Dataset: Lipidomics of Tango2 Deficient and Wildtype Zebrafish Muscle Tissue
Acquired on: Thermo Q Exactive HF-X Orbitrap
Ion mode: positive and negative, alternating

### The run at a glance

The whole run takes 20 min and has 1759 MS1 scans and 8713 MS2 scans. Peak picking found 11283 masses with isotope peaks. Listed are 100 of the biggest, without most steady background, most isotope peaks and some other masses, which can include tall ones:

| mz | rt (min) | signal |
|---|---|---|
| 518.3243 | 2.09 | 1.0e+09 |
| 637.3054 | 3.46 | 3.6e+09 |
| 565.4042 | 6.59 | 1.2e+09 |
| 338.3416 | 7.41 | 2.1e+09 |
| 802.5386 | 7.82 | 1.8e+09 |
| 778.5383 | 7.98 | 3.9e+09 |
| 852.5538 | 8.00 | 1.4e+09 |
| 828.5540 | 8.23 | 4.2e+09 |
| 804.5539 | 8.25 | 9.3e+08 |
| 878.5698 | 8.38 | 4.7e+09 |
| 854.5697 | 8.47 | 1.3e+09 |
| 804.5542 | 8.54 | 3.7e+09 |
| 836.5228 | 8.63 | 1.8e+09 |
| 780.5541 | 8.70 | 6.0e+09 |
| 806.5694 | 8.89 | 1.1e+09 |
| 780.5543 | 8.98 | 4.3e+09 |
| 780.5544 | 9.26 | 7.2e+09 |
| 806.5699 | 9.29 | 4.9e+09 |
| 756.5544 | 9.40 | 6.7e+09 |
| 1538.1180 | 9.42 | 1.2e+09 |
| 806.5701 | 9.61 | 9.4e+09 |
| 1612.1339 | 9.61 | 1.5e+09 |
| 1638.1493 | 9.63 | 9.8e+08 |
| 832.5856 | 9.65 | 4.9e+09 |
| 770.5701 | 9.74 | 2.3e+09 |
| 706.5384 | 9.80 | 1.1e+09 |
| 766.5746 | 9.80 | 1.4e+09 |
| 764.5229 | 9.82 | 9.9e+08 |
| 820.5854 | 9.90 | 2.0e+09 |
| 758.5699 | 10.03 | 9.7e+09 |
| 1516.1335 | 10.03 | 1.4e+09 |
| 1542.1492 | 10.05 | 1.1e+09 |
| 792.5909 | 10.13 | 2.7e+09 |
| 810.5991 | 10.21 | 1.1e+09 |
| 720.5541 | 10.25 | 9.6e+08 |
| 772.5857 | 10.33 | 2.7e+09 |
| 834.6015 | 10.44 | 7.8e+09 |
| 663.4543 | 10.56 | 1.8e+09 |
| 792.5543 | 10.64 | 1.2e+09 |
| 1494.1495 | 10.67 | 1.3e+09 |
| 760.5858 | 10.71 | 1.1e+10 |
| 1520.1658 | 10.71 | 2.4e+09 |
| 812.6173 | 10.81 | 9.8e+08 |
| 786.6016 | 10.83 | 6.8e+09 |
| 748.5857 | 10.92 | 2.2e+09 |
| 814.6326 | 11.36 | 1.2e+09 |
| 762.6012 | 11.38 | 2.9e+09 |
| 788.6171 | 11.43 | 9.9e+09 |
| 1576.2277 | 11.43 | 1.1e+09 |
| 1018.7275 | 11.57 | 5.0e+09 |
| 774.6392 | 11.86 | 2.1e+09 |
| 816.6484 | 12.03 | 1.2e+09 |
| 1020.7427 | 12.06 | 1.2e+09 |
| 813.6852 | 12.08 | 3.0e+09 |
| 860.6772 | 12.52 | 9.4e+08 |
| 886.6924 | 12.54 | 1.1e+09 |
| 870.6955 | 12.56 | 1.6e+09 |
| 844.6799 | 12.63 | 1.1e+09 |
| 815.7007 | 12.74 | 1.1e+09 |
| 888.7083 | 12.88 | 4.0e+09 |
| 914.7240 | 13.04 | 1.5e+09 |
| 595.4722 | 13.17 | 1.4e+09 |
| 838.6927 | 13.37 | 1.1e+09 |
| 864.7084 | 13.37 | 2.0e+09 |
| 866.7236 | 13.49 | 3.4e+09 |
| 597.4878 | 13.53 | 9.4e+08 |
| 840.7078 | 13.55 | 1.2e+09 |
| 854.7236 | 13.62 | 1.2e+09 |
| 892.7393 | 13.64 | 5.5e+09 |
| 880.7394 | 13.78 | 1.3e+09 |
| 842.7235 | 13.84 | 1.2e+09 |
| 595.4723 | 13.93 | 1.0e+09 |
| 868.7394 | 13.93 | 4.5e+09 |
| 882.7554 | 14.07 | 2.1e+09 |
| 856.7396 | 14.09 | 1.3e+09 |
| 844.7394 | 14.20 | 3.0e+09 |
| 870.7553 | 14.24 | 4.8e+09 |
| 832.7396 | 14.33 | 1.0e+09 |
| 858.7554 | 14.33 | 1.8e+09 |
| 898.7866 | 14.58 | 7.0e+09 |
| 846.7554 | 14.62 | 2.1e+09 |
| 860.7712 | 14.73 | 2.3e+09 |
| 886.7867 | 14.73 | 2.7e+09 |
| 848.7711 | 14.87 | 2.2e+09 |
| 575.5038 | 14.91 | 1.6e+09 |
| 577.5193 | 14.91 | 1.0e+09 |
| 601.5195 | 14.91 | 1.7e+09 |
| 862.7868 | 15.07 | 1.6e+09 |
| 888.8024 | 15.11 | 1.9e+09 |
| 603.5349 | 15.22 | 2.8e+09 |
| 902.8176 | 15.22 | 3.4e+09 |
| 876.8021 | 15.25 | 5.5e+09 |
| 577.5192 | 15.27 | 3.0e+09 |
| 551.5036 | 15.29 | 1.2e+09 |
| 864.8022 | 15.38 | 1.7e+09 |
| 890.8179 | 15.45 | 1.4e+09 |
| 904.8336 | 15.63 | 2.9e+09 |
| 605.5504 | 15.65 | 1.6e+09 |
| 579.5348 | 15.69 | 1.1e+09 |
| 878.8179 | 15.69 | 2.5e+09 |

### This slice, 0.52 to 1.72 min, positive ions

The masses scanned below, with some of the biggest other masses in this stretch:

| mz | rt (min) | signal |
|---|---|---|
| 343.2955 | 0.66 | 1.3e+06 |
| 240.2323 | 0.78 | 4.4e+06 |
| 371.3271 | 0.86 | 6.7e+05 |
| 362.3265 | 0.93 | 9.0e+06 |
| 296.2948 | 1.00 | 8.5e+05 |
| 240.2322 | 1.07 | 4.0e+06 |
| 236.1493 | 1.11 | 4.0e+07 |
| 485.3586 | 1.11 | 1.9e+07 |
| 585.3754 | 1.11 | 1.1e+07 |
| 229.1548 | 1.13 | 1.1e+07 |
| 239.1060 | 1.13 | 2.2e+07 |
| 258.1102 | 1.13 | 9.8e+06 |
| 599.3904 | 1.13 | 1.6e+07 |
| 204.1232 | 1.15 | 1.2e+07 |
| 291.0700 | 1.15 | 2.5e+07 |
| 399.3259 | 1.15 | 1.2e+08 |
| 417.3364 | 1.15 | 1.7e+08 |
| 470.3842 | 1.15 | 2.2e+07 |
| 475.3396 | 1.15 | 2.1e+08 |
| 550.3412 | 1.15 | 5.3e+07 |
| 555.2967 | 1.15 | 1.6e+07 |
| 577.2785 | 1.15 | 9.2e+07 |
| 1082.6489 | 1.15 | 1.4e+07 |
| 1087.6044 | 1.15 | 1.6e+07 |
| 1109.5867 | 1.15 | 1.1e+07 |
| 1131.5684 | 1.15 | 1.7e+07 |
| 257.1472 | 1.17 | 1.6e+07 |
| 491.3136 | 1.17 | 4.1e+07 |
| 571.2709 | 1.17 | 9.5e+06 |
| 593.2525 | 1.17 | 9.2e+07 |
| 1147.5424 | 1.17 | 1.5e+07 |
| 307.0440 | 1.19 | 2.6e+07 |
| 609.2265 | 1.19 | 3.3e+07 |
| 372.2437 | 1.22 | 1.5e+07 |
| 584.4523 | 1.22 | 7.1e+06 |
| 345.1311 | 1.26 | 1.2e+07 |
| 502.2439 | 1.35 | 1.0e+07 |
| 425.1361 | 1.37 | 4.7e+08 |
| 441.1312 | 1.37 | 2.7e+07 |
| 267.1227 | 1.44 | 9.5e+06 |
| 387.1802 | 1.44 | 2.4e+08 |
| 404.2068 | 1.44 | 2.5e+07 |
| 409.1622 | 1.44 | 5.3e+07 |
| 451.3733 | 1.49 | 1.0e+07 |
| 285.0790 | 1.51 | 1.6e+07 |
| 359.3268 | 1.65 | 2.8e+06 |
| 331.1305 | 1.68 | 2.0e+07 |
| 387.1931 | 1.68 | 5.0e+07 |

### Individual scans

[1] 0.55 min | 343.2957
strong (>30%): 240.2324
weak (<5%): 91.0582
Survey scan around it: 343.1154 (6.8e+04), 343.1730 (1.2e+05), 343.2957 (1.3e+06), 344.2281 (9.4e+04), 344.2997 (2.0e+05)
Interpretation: The ion is C19H39N2O3+.
Annotated peaks:
  240.2324 C15H30NO+

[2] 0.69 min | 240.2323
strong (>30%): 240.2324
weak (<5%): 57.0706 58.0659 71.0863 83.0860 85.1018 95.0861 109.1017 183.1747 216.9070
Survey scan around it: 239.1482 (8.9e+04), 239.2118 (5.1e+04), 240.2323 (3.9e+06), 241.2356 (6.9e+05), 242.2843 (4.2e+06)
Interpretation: The ion is C15H30NO+.
Annotated peaks:
  57.0706 C4H9+
  58.0659 C3H8N+
  71.0863 C5H11+
  83.0860 C6H11+
  85.1018 C6H13+
  95.0861 C7H11+
  109.1017 C8H13+
  183.1747 C12H23O+ (C3H7N lost)
  240.2324 C15H30NO+ (precursor)

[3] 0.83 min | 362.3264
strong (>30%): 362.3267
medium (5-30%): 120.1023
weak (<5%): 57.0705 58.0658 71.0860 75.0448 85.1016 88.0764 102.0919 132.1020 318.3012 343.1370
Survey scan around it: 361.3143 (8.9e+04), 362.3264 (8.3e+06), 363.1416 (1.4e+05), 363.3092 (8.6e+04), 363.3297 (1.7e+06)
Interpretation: The ion is C20H44NO4+. Class: Organonitrogen compounds.
Annotated peaks:
  57.0705 C4H9+
  58.0658 C3H8N+
  71.0860 C5H11+
  75.0448 C3H7O2+
  85.1016 C6H13+
  88.0764 C4H10NO+
  102.0919 C5H12NO+
  120.1023 C5H14NO2+
  132.1020 C6H14NO2+
  318.3012 C18H40NO3+ (C2H4O lost)
  362.3267 C20H44NO4+ (precursor)

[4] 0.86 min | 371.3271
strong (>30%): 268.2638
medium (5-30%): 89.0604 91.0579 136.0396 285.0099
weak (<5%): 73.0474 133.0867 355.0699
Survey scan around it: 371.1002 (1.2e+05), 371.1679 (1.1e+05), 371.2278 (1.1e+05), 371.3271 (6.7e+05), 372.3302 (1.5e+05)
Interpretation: The ion is C21H43N2O3+.
Annotated peaks:
  268.2638 C17H34NO+

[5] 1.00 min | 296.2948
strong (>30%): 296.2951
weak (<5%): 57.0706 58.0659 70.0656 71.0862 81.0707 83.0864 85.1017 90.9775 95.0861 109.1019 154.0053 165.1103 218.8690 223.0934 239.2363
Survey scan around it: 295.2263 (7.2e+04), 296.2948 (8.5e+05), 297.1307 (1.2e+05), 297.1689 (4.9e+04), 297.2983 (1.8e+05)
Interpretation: The ion is C19H38NO+.
Annotated peaks:
  57.0706 C4H9+
  58.0659 C3H8N+
  70.0656 C4H8N+
  71.0862 C5H11+
  81.0707 C6H9+
  83.0864 C6H11+
  85.1017 C6H13+
  95.0861 C7H11+
  109.1019 C8H13+
  296.2951 C19H38NO+ (precursor)

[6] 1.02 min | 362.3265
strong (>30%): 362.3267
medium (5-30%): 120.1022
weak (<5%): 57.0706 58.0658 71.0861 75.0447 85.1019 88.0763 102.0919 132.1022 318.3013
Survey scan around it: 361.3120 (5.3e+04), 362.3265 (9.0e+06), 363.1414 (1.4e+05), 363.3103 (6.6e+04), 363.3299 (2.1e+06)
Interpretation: The ion is C20H44NO4+.
Annotated peaks:
  57.0706 C4H9+
  58.0658 C3H8N+
  71.0861 C5H11+
  75.0447 C3H7O2+
  85.1019 C6H13+
  88.0763 C4H10NO+
  102.0919 C5H12NO+
  120.1022 C5H14NO2+
  132.1022 C6H14NO2+
  318.3013 C18H40NO3+ (C2H4O lost)
  362.3267 C20H44NO4+ (precursor)

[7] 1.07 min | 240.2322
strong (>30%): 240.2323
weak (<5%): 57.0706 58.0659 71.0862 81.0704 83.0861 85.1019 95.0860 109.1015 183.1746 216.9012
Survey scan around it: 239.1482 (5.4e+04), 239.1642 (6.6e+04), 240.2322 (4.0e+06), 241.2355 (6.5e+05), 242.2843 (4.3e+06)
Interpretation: The ion is C15H30NO+.
Annotated peaks:
  57.0706 C4H9+
  58.0659 C3H8N+
  71.0862 C5H11+
  81.0704 C6H9+
  83.0861 C6H11+
  85.1019 C6H13+
  95.0860 C7H11+
  109.1015 C8H13+
  183.1746 C12H23O+ (C3H7N lost)
  240.2323 C15H30NO+ (precursor)

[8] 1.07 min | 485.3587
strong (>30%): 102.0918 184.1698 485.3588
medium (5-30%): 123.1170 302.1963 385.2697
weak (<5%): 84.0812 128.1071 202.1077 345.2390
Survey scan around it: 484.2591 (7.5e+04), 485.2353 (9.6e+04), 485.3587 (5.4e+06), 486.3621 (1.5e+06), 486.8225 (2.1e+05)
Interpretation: Likely formula C26H48N2O6 ([M+H]+, ion C26H49N2O6+).
Annotated peaks:
  102.0918 C5H12NO+
  123.1170 C9H15+
  128.1071 C7H14NO+
  184.1698 C11H22NO+
  202.1077 C9H16NO4+
  302.1963 C15H28NO5+
  385.2697 C20H37N2O5+
  485.3588 C26H49N2O6+ (precursor)
Chance of each structure for C26H48N2O6 [M+H]+:
  49% CC1(C)CC(OC(=O)CCC(=O)OC2CC(C)(C)N(CCO)C(C)(C)C2)CC(C)(C)N1CCO
  5% CCON1C(C)(C)CC(OC(=O)CCC(=O)OC2CC(C)(C)N(OCC)C(C)(C)C2)CC1(C)C
  46% other

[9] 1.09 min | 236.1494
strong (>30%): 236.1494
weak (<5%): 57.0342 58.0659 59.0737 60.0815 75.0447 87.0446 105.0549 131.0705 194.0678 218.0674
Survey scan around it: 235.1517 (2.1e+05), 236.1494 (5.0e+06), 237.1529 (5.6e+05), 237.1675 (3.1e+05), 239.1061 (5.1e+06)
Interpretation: The ion is C10H22NO5+.
Annotated peaks:
  57.0342 C3H5O+
  58.0659 C3H8N+
  60.0815 C3H10N+
  75.0447 C3H7O2+
  87.0446 C4H7O2+
  105.0549 C4H9O3+
  131.0705 C6H11O3+
  236.1494 C10H22NO5+ (precursor)

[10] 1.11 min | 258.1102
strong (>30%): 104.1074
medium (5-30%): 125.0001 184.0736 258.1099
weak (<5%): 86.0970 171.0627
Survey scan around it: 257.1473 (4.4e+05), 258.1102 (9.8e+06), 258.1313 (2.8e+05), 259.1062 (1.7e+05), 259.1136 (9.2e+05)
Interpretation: Glycero-3-phosphocholine, C8H21NO6P, [M]+, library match (level 2). SMILES P(=O)(O)(OCC[N+](C)(C)C)OCC(O)CO.
Annotated peaks:
  86.0970 C5H12N+
  104.1074 C5H14NO+
  125.0001 C2H6O4P+
  184.0736 C5H15NO4P+ (C3H6O2 lost)
  258.1099 C8H21NO6P+ (precursor)

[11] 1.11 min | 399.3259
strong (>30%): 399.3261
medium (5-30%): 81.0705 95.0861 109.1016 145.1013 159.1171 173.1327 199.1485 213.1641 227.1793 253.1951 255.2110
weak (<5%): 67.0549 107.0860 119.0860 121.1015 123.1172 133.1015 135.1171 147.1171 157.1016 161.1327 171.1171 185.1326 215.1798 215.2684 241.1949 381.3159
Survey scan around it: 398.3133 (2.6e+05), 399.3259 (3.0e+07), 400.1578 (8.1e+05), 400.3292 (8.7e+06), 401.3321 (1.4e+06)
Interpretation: The ion is C27H43O2+. May be an in-source fragment.
Annotated peaks:
  67.0549 C5H7+
  81.0705 C6H9+
  95.0861 C7H11+
  107.0860 C8H11+
  109.1016 C8H13+
  119.0860 C9H11+
  121.1015 C9H13+
  123.1172 C9H15+
  133.1015 C10H13+
  135.1171 C10H15+
  145.1013 C11H13+
  147.1171 C11H15+
  157.1016 C12H13+
  159.1171 C12H15+
  161.1327 C12H17+
  171.1171 C13H15+
  173.1327 C13H17+
  185.1326 C14H17+
  199.1485 C15H19+
  213.1641 C16H21+
  215.1798 C16H23+
  253.1951 C19H25+
  255.2110 C19H27+
  381.3159 C27H41O+ (H2O lost)
  399.3261 C27H43O2+ (precursor)

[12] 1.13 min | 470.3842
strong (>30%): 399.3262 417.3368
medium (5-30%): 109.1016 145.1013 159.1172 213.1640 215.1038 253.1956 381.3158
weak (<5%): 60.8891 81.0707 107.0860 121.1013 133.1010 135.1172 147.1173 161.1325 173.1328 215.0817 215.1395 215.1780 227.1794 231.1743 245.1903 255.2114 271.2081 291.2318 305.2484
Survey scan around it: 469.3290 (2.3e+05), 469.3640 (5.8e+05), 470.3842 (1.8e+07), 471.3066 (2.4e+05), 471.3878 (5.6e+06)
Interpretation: [M+NH4]+ of C27H48O5: Latimerol, CC(CCCC(CO)CO)C1CCC2C3C(O)CC4CC(O)CCC4(C)C3CC(O)C12C, or an isomer much like it.
Annotated peaks:
  109.1016 C8H13+
  145.1013 C11H13+
  147.1173 C11H15+
  159.1172 C12H15+
  213.1640 C16H21+
  253.1956 C19H25+
  381.3158 C27H41O+
  399.3262 C27H43O2+
  417.3368 C27H45O3+ (2 H2O + NH3 lost)
Chance of each structure for C27H48O5 [M+NH4]+:
  14% Latimerol, CC(CCCC(CO)CO)C1CCC2C3C(O)CC4CC(O)CCC4(C)C3CC(O)C12C
  86% other

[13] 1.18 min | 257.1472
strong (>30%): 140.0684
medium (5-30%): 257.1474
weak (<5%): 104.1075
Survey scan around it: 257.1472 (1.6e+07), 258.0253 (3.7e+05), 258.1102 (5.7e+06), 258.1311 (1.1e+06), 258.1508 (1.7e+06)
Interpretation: The ion is C10H22N2NaO4+.
Annotated peaks:
  140.0684 C5H11NNaO2+
  257.1474 C10H22N2NaO4+ (precursor)

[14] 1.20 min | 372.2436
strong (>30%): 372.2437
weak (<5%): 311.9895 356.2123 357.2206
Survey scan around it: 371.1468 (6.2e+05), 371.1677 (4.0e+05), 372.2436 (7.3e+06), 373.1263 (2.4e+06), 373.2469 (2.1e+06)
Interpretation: The ion is C25H30N3+.
Annotated peaks:
  356.2123 C24H26N3+ (CH4 lost)
  357.2206 C24H27N3+•
  372.2437 C25H30N3+ (precursor)

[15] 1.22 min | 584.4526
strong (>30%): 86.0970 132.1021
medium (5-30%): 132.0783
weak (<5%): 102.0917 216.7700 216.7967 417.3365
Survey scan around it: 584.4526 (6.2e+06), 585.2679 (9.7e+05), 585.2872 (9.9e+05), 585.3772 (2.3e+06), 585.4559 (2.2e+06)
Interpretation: The ion is best explained as C33H62NO7+.
Annotated peaks:
  86.0970 C5H12N+
  132.1021 C6H14NO2+

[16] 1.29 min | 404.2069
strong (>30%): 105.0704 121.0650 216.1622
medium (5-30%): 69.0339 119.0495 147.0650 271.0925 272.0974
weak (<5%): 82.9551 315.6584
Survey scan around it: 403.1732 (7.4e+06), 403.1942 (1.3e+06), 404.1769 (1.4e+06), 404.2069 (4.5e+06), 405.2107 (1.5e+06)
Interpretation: Likely formula C22H26O6 ([M+NH4]+, ion C22H30NO6+).
Annotated peaks:
  69.0339 C4H5O+
  105.0704 C8H9+
  119.0495 C8H7O+
  121.0650 C8H9O+
  147.0650 C6H11O4+
Chance of each structure for C22H26O6 [M+NH4]+:
  47% Cc1ccc(C2OC3COC(c4ccc(C)cc4)OC3C(C(O)CO)O2)cc1
  9% Cc1ccc(C2OCC(C(O)C(O)C3COC(c4ccc(C)cc4)O3)O2)cc1
  4% Cc1ccccc1C1OC2COC(c3ccccc3C)OC2C(C(O)CO)O1
  3% Cc1ccc(C2OCC(C3OC(c4ccc(C)cc4)OC3C(O)CO)O2)cc1
  37% other

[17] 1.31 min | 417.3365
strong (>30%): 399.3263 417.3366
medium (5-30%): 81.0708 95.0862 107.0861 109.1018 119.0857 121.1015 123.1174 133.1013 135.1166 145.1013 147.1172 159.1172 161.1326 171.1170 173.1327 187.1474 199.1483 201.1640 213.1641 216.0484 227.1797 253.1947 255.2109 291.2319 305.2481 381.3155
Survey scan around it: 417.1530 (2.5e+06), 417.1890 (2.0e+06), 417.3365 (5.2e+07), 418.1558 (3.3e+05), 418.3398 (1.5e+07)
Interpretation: Comes out with scan 12, and together they fit one molecule, C27H48O5, as [M+NH4]+ there and [M+H-2H2O]+ here. So this ion is probably C27H45O3+.
Annotated peaks:
  81.0708 C6H9+
  95.0862 C7H11+
  107.0861 C8H11+
  109.1018 C8H13+
  119.0857 C9H11+
  121.1015 C9H13+
  123.1174 C9H15+
  133.1013 C10H13+
  135.1166 C10H15+
  145.1013 C11H13+
  147.1172 C11H15+
  159.1172 C12H15+
  161.1326 C12H17+
  171.1170 C13H15+
  173.1327 C13H17+
  199.1483 C15H19+
  201.1640 C15H21+
  213.1641 C16H21+
  227.1797 C17H23+
  255.2109 C19H27+
  291.2319 C19H31O2+
  305.2481 C20H33O2+
  381.3155 C27H41O+ (2 H2O lost)
  399.3263 C27H43O2+ (H2O lost)
  417.3366 C27H45O3+ (precursor)

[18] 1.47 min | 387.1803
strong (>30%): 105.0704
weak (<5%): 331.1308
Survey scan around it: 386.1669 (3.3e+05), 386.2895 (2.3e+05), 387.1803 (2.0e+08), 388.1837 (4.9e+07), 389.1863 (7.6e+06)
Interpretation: Comes out with scan 16, and the two masses fit one molecule, C22H26O6, as [M+NH4]+ there and [M+H]+ here. [M+H]+ of C22H26O6; best candidate, uncertain: Cc1ccc(C2OC3COC(c4ccc(C)cc4)OC3C(C(O)CO)O2)cc1. This scan alone may not settle the call.
Annotated peaks:
  105.0704 C8H9+
Chance of each structure for C22H26O6 [M+H]+:
  63% Cc1ccc(C2OC3COC(c4ccc(C)cc4)OC3C(C(O)CO)O2)cc1
  37% other

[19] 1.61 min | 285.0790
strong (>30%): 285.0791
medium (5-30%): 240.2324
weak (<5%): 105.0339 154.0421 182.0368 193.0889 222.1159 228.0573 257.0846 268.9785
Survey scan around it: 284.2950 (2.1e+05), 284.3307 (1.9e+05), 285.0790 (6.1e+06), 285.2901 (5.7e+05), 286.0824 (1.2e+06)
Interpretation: Likely formula C16H13ClN2O ([M+H]+, ion C16H14ClN2O+).

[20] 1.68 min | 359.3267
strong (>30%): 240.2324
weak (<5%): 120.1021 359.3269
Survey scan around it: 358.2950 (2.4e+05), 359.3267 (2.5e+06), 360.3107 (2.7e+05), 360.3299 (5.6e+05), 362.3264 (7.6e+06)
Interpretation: [M]+ of C20H43N2O3; a weak lead is CCCCCCCCCCCC(=O)NCCC[N+](C)(C)CC(O)CO or something close to it. This scan alone may not settle the call.
Annotated peaks:
  240.2324 C15H30NO+
  359.3269 C20H43N2O3+ (precursor)

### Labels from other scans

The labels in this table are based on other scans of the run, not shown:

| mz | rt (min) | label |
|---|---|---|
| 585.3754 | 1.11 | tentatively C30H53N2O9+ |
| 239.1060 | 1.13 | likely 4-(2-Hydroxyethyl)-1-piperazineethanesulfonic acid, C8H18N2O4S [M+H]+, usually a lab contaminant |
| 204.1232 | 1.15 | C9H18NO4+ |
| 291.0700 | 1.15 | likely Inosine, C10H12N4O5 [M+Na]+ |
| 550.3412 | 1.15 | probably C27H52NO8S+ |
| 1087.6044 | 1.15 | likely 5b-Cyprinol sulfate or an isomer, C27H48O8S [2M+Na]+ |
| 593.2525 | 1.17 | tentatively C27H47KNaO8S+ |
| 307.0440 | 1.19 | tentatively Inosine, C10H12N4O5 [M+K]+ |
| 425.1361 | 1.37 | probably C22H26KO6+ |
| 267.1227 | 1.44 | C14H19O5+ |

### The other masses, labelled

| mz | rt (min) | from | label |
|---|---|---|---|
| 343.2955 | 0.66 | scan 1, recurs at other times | C19H39N2O3+ (perhaps background, or a peak's tail) |
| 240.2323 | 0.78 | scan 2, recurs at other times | C15H30NO+ (perhaps background, or a peak's tail) |
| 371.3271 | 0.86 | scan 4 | C21H43N2O3+ |
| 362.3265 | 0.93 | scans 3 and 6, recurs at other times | C20H44NO4+ (perhaps background, or a peak's tail) |
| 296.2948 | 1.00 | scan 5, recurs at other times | C19H38NO+ (perhaps background, or a peak's tail) |
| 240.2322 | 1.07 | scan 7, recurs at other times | C15H30NO+ (perhaps background, or a peak's tail) |
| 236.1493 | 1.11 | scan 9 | C10H22NO5+ |
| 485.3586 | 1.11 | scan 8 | probably C26H48N2O6 [M+H]+ |
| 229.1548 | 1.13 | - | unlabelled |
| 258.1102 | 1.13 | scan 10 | putatively Glycero-3-phosphocholine, C8H21NO6P [M]+ |
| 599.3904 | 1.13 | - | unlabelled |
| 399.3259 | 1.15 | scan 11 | C27H43O2+ |
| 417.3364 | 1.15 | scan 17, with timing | probably [M+H-2H2O]+ of the molecule that gives 470.3842 (Latimerol or an isomer) |
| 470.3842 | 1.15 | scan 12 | Latimerol or an isomer, C27H48O5 [M+NH4]+ |
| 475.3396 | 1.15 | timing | probably [M+Na]+ of the molecule that gives 470.3842 (Latimerol or an isomer) |
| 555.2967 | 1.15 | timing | probably [M+Na]+ of the molecule that gives 1087.6044 (likely 5b-Cyprinol sulfate or an isomer) |
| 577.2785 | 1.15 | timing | probably [M+2Na-H]+ of the molecule that gives 550.3412 (C27H48O8S) |
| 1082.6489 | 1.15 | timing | probably [2M+NH4]+ of the molecule that gives 1087.6044 (likely 5b-Cyprinol sulfate or an isomer) |
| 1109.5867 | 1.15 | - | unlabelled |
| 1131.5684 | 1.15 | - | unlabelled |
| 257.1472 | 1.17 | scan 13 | C10H22N2NaO4+ |
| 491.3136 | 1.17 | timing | probably [M+K]+ of the molecule that gives 470.3842 (Latimerol or an isomer) |
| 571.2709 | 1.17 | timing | probably [M+K]+ of the molecule that gives 550.3412 (C27H48O8S) |
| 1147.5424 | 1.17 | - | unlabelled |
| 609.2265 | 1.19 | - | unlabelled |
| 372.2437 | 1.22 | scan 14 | C25H30N3+ |
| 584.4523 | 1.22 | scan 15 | C33H62NO7+ |
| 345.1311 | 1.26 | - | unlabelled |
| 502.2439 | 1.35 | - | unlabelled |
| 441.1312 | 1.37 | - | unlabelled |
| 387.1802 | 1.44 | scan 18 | tentatively Cc1ccc(C2OC3COC(c4ccc(C)cc4)OC3C(C(O)CO)O2)cc1, C22H26O6 [M+H]+ |
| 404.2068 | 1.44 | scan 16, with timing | probably [M+NH4]+ of the molecule that gives 387.1802 (C22H26O6) |
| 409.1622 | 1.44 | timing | probably [M+Na]+ of the molecule that gives 387.1802 (C22H26O6) |
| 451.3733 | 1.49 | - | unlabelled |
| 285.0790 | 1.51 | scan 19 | probably C16H13ClN2O [M+H]+ |
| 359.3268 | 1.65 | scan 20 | tentatively CCCCCCCCCCCC(=O)NCCC[N+](C)(C)CC(O)CO or an isomer, C20H43N2O3 [M]+, usually a lab contaminant |
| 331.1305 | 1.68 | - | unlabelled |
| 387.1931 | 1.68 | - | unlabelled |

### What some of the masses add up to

- At 1.15 min, 4 masses probably come from one molecule, Latimerol or an isomer (C27H48O5): 470.3842 [M+NH4]+, 475.3396 [M+Na]+, 491.3136 [M+K]+ and 417.3364 [M+H-2H2O]+.
- At 1.15 min, 3 masses probably come from one molecule, likely 5b-Cyprinol sulfate or an isomer (C27H48O8S): 1087.6044 [2M+Na]+, 555.2967 [M+Na]+ and 1082.6489 [2M+NH4]+.
- At 1.15 min, 3 masses probably come from one molecule, C27H48O8S: 550.3412 [M+NH4]+, 571.2709 [M+K]+ and 577.2785 [M+2Na-H]+.
- At 1.44 min, 3 masses probably come from one molecule, tentatively Cc1ccc(C2OC3COC(c4ccc(C)cc4)OC3C(C(O)CO)O2)cc1 (C22H26O6): 387.1802 [M+H]+, 409.1622 [M+Na]+ and 404.2068 [M+NH4]+.